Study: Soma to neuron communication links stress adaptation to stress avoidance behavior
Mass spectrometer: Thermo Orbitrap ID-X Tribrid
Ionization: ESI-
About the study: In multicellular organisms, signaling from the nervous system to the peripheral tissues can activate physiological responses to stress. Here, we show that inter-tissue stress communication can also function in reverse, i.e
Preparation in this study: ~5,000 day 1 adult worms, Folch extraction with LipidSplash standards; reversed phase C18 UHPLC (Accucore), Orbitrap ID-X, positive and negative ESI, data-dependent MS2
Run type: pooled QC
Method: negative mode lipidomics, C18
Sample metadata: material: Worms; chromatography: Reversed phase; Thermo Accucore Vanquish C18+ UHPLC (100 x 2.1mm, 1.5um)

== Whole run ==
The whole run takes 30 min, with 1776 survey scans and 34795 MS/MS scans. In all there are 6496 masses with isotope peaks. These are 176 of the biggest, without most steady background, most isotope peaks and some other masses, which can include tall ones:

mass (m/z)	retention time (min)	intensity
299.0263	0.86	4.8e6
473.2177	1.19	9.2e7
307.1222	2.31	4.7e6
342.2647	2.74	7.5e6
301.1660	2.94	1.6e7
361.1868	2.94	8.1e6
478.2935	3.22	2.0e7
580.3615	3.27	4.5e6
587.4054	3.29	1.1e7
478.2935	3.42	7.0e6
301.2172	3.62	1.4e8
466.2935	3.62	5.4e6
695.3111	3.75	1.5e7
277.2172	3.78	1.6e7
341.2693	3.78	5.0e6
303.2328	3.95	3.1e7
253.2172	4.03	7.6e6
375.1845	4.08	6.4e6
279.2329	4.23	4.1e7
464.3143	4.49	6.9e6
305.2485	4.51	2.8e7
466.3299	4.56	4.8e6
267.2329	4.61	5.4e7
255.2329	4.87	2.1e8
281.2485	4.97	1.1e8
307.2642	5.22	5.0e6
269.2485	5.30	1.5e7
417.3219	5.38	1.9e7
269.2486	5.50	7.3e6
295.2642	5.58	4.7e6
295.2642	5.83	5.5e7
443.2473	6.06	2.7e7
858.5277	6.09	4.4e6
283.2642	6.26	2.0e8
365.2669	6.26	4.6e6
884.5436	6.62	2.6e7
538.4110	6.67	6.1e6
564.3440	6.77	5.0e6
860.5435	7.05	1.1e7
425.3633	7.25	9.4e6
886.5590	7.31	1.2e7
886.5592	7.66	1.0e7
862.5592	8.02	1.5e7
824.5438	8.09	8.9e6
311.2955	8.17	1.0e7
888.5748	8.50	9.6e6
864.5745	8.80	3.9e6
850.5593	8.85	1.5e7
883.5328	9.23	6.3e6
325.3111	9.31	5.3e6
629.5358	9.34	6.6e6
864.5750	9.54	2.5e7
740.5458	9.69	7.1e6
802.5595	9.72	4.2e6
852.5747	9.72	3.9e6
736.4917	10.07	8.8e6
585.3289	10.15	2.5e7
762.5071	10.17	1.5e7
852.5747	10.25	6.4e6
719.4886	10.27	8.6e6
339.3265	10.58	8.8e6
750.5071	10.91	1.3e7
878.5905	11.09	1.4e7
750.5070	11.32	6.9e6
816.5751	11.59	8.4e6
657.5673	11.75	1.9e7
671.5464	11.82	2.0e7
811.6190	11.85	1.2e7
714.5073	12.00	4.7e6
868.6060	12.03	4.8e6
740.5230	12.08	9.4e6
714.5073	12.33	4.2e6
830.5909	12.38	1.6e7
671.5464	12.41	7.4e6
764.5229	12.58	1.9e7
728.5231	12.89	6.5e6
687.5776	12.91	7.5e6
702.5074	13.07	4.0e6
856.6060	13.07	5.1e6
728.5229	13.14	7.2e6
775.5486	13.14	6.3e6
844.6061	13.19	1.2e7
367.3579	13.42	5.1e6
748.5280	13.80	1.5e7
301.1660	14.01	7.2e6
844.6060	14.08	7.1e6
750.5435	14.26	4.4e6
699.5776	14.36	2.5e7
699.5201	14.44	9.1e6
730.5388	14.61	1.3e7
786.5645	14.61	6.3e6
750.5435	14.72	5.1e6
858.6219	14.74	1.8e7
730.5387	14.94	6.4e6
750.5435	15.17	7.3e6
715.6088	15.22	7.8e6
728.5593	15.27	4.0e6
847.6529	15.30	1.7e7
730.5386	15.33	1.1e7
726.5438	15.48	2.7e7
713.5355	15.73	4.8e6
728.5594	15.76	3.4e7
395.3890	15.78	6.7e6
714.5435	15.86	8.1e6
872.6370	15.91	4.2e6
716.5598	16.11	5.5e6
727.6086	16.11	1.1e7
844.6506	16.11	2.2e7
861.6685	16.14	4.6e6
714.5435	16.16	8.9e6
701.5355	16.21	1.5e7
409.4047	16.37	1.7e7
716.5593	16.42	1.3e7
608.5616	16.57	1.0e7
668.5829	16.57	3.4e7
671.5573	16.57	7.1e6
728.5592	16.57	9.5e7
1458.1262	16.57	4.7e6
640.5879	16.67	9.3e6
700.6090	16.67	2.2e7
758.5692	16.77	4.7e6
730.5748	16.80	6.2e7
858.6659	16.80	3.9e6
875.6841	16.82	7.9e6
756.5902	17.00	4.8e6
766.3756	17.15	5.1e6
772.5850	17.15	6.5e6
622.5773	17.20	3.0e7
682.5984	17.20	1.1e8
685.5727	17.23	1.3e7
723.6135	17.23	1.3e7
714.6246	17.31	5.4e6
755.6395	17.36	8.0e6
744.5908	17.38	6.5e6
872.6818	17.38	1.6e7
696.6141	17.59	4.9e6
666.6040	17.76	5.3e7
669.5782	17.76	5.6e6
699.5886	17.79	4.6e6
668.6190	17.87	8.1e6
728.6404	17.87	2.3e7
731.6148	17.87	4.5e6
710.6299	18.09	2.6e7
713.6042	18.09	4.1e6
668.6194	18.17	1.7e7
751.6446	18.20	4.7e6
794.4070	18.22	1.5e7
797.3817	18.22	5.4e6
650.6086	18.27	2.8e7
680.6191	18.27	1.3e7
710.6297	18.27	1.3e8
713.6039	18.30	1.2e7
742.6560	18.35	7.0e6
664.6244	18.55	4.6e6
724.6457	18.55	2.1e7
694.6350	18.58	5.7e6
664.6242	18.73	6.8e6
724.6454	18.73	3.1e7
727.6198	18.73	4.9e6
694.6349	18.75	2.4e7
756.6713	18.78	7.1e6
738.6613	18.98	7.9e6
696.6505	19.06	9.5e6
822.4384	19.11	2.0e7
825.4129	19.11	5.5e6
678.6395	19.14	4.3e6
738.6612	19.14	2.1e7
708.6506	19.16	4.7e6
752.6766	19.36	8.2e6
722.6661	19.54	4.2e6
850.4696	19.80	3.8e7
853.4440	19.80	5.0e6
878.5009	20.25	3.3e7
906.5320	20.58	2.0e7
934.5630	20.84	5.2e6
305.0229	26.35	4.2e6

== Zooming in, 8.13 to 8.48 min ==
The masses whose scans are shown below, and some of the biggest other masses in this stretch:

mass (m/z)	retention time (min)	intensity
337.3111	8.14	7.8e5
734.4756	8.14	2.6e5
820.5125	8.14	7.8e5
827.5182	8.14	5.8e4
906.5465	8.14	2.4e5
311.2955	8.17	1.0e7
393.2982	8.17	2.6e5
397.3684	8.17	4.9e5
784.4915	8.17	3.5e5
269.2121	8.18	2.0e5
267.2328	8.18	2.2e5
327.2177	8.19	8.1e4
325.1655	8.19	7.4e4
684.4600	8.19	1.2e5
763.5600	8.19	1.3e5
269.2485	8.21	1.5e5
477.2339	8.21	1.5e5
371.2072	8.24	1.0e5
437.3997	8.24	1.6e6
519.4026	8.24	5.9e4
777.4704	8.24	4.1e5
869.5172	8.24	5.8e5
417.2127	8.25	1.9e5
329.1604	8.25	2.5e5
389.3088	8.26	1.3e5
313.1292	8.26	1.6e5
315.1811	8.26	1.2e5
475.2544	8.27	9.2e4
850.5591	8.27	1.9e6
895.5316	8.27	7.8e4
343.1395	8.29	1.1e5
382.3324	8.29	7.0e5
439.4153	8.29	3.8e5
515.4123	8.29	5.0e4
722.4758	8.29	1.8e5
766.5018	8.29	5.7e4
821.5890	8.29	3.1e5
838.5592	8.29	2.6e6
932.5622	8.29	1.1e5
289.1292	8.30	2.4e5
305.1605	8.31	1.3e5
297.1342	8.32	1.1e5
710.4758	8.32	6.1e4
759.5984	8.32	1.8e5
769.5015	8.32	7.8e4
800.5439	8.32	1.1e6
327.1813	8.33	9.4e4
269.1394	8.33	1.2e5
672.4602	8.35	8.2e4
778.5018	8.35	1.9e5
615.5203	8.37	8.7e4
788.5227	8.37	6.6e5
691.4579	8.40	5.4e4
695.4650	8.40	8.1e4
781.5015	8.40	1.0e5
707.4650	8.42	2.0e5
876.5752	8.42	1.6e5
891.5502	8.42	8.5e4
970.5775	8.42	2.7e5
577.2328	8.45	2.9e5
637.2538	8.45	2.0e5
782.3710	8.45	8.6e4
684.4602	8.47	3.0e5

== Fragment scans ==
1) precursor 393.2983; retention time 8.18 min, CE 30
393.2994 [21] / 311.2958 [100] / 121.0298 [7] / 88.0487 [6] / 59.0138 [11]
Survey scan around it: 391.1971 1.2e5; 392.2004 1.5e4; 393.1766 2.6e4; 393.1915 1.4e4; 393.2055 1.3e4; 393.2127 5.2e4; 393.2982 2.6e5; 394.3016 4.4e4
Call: Fragment formulas: 311.2958 C20H39O2-, 121.0298 C7H5O2-, 59.0138 C2H3O2-. Tentative composition C24H41O4-.

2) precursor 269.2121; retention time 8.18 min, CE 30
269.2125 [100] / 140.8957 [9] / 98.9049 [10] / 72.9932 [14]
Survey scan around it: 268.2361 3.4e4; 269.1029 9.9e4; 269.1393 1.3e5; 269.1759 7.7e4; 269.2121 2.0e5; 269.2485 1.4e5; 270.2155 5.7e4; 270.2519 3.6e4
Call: Tentative composition C16H29O3-. This scan alone may not settle the call. The spectrum may be mixed.

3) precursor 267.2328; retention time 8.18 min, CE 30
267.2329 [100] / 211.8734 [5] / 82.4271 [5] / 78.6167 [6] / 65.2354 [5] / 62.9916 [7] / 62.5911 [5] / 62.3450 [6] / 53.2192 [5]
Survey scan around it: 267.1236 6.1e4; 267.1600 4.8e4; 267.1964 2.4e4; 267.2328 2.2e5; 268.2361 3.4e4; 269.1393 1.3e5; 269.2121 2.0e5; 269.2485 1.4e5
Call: Tentative composition C17H31O2-. This ion alone may not settle the call.

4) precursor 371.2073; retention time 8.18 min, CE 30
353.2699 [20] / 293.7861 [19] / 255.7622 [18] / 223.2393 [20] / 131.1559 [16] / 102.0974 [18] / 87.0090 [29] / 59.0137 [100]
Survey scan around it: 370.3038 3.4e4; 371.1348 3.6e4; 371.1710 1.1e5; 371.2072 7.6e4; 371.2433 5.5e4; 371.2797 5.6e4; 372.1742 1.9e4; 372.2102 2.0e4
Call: Tentative composition C19H31O7-. This scan alone may not settle the call. The spectrum may be mixed.

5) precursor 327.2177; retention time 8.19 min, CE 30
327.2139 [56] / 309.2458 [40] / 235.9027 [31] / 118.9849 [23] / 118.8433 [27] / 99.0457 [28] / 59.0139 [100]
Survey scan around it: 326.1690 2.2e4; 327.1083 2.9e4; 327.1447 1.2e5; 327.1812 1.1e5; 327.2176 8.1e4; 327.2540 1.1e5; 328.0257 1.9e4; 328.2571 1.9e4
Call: Tentative composition C18H31O5-. This scan alone may not settle the call. The spectrum may be mixed.

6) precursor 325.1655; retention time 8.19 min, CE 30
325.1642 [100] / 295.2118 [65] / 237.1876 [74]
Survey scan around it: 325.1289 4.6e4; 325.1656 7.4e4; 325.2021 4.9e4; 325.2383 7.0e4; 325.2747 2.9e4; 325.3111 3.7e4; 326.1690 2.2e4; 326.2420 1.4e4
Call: Tentative composition C17H25O6-. This scan alone may not settle the call. The spectrum may be mixed.

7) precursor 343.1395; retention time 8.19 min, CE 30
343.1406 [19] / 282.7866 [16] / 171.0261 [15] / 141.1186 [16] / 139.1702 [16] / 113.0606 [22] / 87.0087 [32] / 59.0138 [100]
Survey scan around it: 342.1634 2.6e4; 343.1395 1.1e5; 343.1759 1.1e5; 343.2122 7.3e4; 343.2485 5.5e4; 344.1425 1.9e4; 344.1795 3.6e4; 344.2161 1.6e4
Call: Assigned ions: 113.0606 C6H9O2-, 87.0087 C3H3O3-, 59.0138 C2H3O2-. Tentative composition C16H23O8-. The spectrum may be mixed.

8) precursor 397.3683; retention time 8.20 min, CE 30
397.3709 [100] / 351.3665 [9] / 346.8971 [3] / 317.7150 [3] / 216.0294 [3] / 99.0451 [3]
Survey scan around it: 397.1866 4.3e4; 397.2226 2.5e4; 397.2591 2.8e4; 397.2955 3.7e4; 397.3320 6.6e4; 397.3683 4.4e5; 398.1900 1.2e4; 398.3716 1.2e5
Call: Tentative composition C25H49O3-.

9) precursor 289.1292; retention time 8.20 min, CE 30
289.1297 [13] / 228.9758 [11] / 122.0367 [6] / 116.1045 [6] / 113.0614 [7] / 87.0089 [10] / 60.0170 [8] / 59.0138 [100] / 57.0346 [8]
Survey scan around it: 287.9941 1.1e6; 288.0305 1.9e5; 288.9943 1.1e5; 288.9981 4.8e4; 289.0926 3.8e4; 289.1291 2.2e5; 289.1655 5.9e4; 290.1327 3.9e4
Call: Assigned product ions: 87.0089 C3H3O3-, 59.0138 C2H3O2-, 57.0346 C3H5O-. Tentative composition C13H21O7-. The spectrum may be mixed.

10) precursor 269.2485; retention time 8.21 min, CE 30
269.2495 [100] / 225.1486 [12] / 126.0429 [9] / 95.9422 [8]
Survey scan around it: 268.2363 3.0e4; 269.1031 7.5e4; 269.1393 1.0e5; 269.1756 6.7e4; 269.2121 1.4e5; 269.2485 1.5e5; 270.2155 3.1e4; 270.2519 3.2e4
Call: The ion is C17H33O2-. May be an in-source fragment. The spectrum may be mixed.

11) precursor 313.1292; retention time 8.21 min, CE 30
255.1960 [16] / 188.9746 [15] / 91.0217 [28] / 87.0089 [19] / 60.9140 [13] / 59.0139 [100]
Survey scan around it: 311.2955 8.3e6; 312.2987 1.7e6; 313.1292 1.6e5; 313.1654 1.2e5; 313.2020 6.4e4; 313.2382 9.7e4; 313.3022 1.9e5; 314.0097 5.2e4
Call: Tentative composition C15H21O7-. This scan alone may not settle the call. The spectrum may be mixed.

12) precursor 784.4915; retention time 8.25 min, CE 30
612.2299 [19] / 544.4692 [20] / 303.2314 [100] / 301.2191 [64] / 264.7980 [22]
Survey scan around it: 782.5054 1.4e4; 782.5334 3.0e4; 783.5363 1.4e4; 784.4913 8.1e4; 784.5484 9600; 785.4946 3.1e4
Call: Tentative composition C45H71NO8P-. This scan alone may not settle the call.

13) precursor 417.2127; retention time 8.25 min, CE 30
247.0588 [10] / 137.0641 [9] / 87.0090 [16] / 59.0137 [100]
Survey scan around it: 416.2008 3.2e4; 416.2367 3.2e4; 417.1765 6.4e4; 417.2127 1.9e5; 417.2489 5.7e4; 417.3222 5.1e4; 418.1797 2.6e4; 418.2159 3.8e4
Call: Assigned product ions: 87.0090 C3H3O3-, 59.0137 C2H3O2-. Tentative composition C20H33O9-.

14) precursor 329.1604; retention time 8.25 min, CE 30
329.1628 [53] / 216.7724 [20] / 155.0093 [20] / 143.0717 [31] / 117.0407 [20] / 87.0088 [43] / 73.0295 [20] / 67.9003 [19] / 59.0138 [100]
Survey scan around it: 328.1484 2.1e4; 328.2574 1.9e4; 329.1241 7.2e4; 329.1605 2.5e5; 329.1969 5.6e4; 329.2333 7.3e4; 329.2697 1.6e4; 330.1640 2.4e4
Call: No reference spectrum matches. Tentative formulas, best first: C16H25O7-, score 0.79. Under C16H25O7-: fragment formulas: 143.0717 C7H11O3-, 87.0088 C3H3O3-, 59.0138 C2H3O2-.

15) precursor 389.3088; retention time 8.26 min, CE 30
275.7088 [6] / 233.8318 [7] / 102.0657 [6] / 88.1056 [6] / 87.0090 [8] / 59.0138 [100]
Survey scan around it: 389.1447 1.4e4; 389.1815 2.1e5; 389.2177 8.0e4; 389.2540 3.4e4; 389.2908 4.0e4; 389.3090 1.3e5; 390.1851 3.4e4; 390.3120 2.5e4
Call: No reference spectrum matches. Tentative formulas, best first: C22H45O3S-, score 0.30. The spectrum may be mixed.

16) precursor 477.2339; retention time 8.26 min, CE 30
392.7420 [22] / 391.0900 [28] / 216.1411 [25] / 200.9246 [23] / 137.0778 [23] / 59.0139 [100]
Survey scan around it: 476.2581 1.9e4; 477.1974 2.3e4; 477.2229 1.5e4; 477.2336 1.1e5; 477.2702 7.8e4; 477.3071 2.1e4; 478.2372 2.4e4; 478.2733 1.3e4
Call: The ion is C22H37O11-. This scan alone may not settle the call. Some main peaks are unassigned, so the spectrum may be mixed. The spectrum may be mixed.

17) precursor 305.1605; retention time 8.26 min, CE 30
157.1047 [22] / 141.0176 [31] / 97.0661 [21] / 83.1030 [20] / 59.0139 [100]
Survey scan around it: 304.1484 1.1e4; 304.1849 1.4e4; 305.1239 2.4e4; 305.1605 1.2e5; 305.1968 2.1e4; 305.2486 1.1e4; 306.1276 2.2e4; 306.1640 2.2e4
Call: The ion is C14H25O7-. This scan alone may not settle the call.

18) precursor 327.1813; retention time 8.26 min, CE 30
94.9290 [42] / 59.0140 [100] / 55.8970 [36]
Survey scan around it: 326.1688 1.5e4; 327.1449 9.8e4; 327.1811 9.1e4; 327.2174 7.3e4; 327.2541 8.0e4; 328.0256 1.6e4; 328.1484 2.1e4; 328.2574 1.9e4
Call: Tentative composition C17H27O6-. The spectrum may be mixed.

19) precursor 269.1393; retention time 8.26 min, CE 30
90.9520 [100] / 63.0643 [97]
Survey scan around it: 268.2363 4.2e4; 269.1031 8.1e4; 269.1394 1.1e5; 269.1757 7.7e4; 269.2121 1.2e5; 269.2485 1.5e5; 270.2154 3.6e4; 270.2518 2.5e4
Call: Tentative composition C14H21O5-. This scan alone may not settle the call. The spectrum may be mixed.

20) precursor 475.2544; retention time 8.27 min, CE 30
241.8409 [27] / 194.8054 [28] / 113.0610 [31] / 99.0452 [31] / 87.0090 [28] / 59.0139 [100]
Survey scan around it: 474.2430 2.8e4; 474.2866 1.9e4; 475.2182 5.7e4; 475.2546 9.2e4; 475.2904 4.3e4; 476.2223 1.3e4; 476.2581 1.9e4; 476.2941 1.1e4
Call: Tentative composition C23H39O10-. This scan alone may not settle the call. The spectrum may be mixed.

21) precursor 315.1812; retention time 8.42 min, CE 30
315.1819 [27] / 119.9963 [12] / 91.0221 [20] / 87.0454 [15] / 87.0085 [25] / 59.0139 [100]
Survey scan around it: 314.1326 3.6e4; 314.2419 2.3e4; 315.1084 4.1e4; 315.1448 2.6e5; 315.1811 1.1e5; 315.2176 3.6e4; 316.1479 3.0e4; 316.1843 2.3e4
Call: The ion is C16H27O6-.

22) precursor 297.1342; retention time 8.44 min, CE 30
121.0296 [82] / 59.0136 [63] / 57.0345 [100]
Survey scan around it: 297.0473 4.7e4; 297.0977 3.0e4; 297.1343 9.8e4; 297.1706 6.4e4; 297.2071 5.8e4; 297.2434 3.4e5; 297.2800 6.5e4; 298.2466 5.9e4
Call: Assigned ions: 121.0296 C7H5O2-, 59.0136 C2H3O2-, 57.0345 C3H5O-. The ion is C15H21O6-.

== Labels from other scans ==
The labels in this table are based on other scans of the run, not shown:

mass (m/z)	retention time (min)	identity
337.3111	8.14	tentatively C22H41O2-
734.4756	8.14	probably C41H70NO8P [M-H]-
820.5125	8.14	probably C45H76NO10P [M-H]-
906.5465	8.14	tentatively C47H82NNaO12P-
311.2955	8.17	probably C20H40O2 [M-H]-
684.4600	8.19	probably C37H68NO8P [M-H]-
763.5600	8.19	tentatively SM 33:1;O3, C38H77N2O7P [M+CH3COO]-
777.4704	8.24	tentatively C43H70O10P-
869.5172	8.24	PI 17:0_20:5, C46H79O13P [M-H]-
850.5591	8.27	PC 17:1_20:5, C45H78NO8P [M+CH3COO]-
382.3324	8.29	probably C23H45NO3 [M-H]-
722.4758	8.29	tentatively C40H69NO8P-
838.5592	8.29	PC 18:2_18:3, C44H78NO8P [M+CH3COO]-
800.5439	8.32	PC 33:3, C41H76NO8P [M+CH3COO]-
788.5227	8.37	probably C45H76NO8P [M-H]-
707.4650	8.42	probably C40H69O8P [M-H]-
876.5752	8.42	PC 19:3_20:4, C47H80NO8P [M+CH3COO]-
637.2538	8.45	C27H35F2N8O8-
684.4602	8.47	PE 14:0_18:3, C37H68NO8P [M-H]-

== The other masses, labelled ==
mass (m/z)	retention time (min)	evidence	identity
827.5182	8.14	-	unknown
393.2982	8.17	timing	probably [M-H+CH3COONa]- of the molecule that gives 311.2955 (C20H40O2)
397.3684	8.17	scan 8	tentatively C25H49O3-
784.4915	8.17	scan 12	tentatively C45H71NO8P-
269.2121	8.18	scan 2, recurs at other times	tentatively C16H29O3- (the spectrum may be mixed) (perhaps background, or a peak's tail)
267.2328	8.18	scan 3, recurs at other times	tentatively C17H31O2- (perhaps background, or a peak's tail)
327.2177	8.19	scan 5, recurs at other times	tentatively C18H31O5- (the spectrum may be mixed) (perhaps background, or a peak's tail)
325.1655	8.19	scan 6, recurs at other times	tentatively C17H25O6- (the spectrum may be mixed) (perhaps background, or a peak's tail)
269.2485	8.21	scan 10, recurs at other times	probably C17H33O2- (the spectrum may be mixed) (perhaps background, or a peak's tail)
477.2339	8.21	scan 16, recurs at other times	probably C22H37O11- (the spectrum may be mixed) (perhaps background, or a peak's tail)
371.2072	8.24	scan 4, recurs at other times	tentatively C19H31O7- (the spectrum may be mixed) (perhaps background, or a peak's tail)
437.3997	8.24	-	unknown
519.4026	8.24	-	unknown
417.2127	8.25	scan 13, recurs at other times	tentatively C20H33O9- (perhaps background, or a peak's tail)
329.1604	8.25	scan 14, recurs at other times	unknown (perhaps background, or a peak's tail)
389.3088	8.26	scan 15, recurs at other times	unknown (perhaps background, or a peak's tail)
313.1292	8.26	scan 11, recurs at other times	tentatively C15H21O7- (the spectrum may be mixed) (perhaps background, or a peak's tail)
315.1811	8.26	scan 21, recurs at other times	C16H27O6- (perhaps background, or a peak's tail)
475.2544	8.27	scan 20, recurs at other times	tentatively C23H39O10- (the spectrum may be mixed) (perhaps background, or a peak's tail)
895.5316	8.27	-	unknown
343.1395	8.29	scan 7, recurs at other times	tentatively C16H23O8- (the spectrum may be mixed) (perhaps background, or a peak's tail)
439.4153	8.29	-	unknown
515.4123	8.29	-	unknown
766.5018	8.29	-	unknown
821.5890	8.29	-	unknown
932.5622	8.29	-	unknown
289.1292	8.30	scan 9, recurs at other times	tentatively C13H21O7- (the spectrum may be mixed) (perhaps background, or a peak's tail)
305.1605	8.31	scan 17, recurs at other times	probably C14H25O7- (perhaps background, or a peak's tail)
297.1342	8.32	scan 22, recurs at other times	C15H21O6- (perhaps background, or a peak's tail)
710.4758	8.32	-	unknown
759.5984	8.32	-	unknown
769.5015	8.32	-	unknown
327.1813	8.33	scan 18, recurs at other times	tentatively C17H27O6- (the spectrum may be mixed) (perhaps background, or a peak's tail)
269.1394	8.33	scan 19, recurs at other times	tentatively C14H21O5- (the spectrum may be mixed) (perhaps background, or a peak's tail)
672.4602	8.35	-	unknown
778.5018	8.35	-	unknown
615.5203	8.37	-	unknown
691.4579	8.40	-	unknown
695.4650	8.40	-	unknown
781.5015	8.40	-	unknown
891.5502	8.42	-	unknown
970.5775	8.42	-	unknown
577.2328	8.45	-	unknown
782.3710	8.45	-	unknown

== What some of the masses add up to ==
- At 8.17 min, 2 masses probably come from one molecule, C20H40O2: 311.2955 [M-H]- and 393.2982 [M-H+CH3COONa]-.